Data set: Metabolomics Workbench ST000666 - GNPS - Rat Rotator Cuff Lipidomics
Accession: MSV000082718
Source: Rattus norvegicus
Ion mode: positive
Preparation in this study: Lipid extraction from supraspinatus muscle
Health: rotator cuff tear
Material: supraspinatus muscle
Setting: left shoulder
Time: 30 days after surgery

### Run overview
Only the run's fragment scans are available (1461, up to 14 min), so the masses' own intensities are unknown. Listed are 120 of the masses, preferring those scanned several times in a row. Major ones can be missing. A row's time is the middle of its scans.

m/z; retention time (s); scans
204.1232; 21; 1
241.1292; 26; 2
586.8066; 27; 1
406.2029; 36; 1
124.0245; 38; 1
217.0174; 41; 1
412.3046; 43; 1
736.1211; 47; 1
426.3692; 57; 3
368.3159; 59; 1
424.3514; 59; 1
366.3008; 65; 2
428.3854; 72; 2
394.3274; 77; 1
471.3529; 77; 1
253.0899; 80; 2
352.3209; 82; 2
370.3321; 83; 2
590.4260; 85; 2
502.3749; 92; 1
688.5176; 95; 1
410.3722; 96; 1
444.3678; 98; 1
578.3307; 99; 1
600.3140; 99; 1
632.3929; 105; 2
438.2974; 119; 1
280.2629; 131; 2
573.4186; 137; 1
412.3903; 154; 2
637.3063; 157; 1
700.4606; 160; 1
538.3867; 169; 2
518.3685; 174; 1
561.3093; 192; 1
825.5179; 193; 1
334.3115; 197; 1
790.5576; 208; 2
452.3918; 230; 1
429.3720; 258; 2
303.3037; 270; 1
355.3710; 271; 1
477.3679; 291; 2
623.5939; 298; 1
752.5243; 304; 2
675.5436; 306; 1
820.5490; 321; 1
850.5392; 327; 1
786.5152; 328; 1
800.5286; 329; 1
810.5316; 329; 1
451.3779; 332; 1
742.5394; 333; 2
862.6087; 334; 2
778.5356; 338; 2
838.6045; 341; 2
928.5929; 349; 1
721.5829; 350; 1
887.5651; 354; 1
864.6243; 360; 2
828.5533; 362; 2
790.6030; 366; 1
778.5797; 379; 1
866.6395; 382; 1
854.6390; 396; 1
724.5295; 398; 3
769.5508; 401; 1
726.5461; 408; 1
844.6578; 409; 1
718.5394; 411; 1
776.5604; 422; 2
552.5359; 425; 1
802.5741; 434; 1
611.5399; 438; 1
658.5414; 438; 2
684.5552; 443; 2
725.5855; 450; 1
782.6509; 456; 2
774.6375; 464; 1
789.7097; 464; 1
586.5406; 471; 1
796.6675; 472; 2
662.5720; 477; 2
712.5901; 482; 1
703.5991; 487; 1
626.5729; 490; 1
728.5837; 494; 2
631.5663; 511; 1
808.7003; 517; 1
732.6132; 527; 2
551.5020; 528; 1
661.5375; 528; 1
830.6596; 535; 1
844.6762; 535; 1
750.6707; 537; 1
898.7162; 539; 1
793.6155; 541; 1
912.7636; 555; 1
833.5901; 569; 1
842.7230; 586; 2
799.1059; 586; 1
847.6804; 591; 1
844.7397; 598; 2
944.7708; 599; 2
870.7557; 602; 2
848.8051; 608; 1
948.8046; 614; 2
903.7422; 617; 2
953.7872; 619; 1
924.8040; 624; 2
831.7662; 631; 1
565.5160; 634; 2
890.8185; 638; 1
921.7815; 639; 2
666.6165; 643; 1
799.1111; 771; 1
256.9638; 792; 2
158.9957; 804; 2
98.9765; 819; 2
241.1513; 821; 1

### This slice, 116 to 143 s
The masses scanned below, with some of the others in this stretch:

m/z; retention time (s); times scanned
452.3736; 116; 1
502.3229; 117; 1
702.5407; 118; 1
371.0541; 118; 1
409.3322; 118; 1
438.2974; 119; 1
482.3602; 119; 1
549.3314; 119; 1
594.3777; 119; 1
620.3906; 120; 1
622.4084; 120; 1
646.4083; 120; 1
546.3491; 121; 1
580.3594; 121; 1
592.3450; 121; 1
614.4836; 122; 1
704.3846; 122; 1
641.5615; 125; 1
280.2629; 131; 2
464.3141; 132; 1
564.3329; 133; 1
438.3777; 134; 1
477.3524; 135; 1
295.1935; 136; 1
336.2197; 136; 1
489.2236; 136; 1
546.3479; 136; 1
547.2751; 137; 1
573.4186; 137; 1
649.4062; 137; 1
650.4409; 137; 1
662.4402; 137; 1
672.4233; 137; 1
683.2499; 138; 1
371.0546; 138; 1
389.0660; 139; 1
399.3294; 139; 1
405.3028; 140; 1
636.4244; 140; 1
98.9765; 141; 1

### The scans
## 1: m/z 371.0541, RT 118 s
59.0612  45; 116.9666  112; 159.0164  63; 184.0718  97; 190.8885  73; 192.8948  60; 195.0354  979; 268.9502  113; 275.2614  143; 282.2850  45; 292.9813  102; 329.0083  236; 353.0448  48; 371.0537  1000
Reads as metal adduct ion. A better scan would help confirm this.

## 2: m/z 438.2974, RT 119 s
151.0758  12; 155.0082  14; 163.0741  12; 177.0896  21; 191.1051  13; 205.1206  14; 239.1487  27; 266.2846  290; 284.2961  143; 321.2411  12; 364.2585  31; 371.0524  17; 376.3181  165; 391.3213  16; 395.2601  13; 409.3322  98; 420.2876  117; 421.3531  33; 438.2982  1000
Probably LPE O-16:1, C21H44NO6P, as [M+H]+.
Annotated peaks: m/z 438.2982 precursor; m/z 420.2876 C21H43NO5P+ (H2O lost); m/z 321.2411 C20H33O3+; m/z 284.2961 C18H38NO+; m/z 266.2846 C18H36N+; m/z 151.0758 C9H11O2+

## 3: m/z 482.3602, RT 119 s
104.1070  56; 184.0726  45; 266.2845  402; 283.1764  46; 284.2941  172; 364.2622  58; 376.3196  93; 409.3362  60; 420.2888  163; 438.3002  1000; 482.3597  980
Tentative composition C24H53NO6P+. This spectrum alone may not be enough to confirm it.
Annotated peaks: m/z 482.3597 precursor; m/z 438.3002 C21H45NO6P+ (C3H8 lost); m/z 420.2888 C21H43NO5P+; m/z 376.3196 C24H42NO2+; m/z 364.2622 C18H39NO4P+; m/z 284.2941 C18H38NO+; m/z 266.2845 C18H36N+; m/z 184.0726 C5H15NO4P+; m/z 104.1070 C5H14NO+

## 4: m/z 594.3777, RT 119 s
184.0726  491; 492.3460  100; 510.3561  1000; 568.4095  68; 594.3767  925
Tentatively the lipid PC 21:1;O (C29H56NO9P, [M+H]+).
Annotated peaks: m/z 594.3767 precursor; m/z 510.3561 C25H53NO7P+ (C4H4O2 lost); m/z 492.3460 C25H51NO6P+; m/z 184.0726 C5H15NO4P+

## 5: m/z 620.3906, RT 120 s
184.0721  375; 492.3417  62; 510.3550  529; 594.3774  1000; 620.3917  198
Tentative composition C31H59NO9P+. A better scan would help confirm this.
Annotated peaks: m/z 620.3917 precursor; m/z 594.3774 C29H57NO9P+ (C2H2 lost); m/z 510.3550 C25H53NO7P+

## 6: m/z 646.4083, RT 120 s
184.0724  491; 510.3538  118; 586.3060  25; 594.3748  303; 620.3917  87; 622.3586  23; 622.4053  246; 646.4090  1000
Tentatively the lipid PS O-27:3 (C33H60NO9P, [M+H]+). A better scan would help confirm this.
Annotated peaks: m/z 646.4090 precursor; m/z 620.3917 C31H59NO9P+ (C2H2 lost); m/z 594.3748 C29H57NO9P+ (C4H4 lost); m/z 510.3538 C25H53NO7P+

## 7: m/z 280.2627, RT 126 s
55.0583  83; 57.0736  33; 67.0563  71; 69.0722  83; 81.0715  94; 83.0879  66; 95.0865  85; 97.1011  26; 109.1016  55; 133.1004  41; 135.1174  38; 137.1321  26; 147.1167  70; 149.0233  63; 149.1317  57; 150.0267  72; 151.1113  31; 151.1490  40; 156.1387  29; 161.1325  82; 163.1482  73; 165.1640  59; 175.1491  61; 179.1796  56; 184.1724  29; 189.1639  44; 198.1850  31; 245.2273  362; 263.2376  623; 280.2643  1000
Tentative composition C18H34NO+.
Annotated peaks: m/z 280.2643 precursor; m/z 263.2376 C18H31O+ (NH3 lost); m/z 245.2273 C18H29+ (H2O + NH3 lost); m/z 198.1850 C12H24NO+ (C6H10 lost); m/z 179.1796 C13H23+; m/z 165.1640 C12H21+; m/z 163.1482 C12H19+; m/z 156.1387 C9H18NO+; m/z 151.1490 C11H19+; m/z 151.1113 C10H15O+; m/z 149.1317 C11H17+; m/z 147.1167 C11H15+; m/z 137.1321 C10H17+; m/z 135.1174 C10H15+; m/z 133.1004 C10H13+; m/z 109.1016 C8H13+; m/z 97.1011 C7H13+; m/z 95.0865 C7H11+

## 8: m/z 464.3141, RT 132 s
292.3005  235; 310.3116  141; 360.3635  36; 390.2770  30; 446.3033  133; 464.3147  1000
Lipid LPE O-18:2 (C23H46NO6P, [M+H]+); chains and positions are not fixed.
Annotated peaks: m/z 464.3147 precursor; m/z 446.3033 C23H45NO5P+ (H2O lost); m/z 390.2770 C20H41NO4P+ (C3H6O2 lost); m/z 310.3116 C20H40NO+; m/z 292.3005 C20H38N+

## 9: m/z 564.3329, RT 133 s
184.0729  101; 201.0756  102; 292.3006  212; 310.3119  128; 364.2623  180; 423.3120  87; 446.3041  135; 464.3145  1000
Formula candidates: C34H46NO6+ 0.75. Assuming C34H46NO6+: assigned product ions: 464.3145 C30H42NO3+, 446.3041 C30H40NO2+, 364.2623 C25H34NO+, 292.3006 C20H38N+, 201.0756 C9H13O5+.

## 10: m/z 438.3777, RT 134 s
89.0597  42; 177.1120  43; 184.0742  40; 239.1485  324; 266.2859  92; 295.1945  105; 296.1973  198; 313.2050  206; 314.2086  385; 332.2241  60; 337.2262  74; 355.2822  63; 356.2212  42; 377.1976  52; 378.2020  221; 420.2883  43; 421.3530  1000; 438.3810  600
C23H52NO6+; most likely C23H48O6 as [M+NH4]+. No structure assigned. A better scan would help confirm this.
Annotated peaks: m/z 438.3810 precursor; m/z 421.3530 C23H49O6+ (NH3 lost); m/z 239.1485 C10H23O6+

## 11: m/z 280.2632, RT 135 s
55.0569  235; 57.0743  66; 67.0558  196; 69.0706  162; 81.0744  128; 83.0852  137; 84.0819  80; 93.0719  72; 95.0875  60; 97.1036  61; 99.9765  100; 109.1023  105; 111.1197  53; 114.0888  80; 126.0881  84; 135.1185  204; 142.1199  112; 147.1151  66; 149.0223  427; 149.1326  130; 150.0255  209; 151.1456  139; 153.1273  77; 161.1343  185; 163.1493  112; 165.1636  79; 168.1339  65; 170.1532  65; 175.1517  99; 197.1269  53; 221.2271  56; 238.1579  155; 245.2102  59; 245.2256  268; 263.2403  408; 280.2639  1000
Composition C18H34NO+; not identified further.

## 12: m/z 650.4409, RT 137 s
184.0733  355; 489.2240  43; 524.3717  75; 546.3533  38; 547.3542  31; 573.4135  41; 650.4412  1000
Probably PC 25:1;O, C33H64NO9P, as [M+H]+.
Annotated peaks: m/z 650.4412 precursor; m/z 573.4135 C28H62O9P+ (C5H3N lost); m/z 547.3542 C32H52O5P+; m/z 546.3533 C28H53NO7P+; m/z 524.3717 C26H55NO7P+; m/z 184.0733 C5H15NO4P+

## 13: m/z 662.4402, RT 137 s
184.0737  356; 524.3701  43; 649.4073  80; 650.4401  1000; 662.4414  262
Tentatively the lipid PS O-28:2 (C34H64NO9P, [M+H]+).
Annotated peaks: m/z 662.4414 precursor; m/z 524.3701 C26H55NO7P+; m/z 184.0737 C5H15NO4P+

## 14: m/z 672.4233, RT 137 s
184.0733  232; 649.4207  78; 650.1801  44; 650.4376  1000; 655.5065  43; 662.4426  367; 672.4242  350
Appears at about the same time as scan 12, and together they fit one molecule, C33H64NO9P, as [M+H]+ there and [M+Na]+ here. So this ion is probably C33H64NNaO9P+.

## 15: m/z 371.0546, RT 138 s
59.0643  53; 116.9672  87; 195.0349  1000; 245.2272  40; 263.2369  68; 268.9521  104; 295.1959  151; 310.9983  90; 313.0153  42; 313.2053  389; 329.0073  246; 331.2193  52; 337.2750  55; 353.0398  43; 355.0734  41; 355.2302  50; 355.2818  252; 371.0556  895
Reads as metal adduct ion. A better scan would help confirm this.

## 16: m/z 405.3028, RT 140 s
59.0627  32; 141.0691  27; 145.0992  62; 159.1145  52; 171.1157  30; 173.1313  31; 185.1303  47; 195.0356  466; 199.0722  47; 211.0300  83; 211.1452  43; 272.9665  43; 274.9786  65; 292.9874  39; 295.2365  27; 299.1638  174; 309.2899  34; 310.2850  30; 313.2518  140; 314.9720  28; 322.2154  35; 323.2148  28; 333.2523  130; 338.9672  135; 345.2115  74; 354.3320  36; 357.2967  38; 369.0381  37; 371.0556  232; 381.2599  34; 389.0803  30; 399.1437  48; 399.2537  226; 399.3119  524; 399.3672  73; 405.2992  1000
Tentative composition C25H41O4+. A better scan would help confirm this. Much of the strong signal is not assigned to this ion.

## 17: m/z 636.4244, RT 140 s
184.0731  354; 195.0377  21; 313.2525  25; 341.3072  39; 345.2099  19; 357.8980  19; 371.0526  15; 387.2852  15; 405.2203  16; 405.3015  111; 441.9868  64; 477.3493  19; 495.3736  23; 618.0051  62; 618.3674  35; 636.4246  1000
Tentative composition C32H63NO9P+. Class: Glycerophospholipids.
Annotated peaks: m/z 636.4246 precursor; m/z 477.3493 C29H50O3P+; m/z 313.2525 C22H33O+; m/z 184.0731 C5H15NO4P+

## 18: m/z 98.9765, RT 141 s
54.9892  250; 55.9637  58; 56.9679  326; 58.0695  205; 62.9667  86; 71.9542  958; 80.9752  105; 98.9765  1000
Reads as inorganic or metal-containing ion.

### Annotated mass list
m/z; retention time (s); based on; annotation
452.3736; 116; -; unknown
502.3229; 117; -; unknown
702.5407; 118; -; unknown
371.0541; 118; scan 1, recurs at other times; probably a metal adduct ion (perhaps background, or a peak's tail)
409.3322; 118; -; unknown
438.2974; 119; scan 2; likely LPE O-16:1, C21H44NO6P [M+H]+
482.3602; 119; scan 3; tentatively C24H53NO6P+
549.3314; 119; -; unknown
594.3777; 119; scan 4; tentatively PC 21:1;O, C29H56NO9P [M+H]+
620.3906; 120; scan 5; tentatively C31H59NO9P+
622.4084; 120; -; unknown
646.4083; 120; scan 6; tentatively PS O-27:3, C33H60NO9P [M+H]+
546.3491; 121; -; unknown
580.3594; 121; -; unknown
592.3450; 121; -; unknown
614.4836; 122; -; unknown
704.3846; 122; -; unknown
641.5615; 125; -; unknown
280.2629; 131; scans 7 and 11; tentatively C18H34NO+
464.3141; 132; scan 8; LPE O-18:2, C23H46NO6P [M+H]+
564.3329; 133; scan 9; unknown
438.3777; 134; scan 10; probably C23H48O6 [M+NH4]+
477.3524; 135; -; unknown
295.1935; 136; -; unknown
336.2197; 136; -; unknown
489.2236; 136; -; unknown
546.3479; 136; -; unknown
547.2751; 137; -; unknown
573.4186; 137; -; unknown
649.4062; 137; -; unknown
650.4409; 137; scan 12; likely PC 25:1;O, C33H64NO9P [M+H]+
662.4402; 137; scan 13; tentatively PS O-28:2, C34H64NO9P [M+H]+
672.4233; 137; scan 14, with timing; probably [M+Na]+ of the molecule that gives 650.4409 (likely PC 25:1;O)
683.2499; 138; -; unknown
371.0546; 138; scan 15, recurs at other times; probably a metal adduct ion (perhaps background, or a peak's tail)
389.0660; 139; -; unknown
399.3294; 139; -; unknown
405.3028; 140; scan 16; tentatively C25H41O4+ (the spectrum may be mixed)
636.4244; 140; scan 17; tentatively C32H63NO9P+
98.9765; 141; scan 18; probably an inorganic or metal-containing ion

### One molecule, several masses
- At 137 s, 2 masses probably come from one molecule, likely PC 25:1;O (C33H64NO9P): 650.4409 [M+H]+ and 672.4233 [M+Na]+.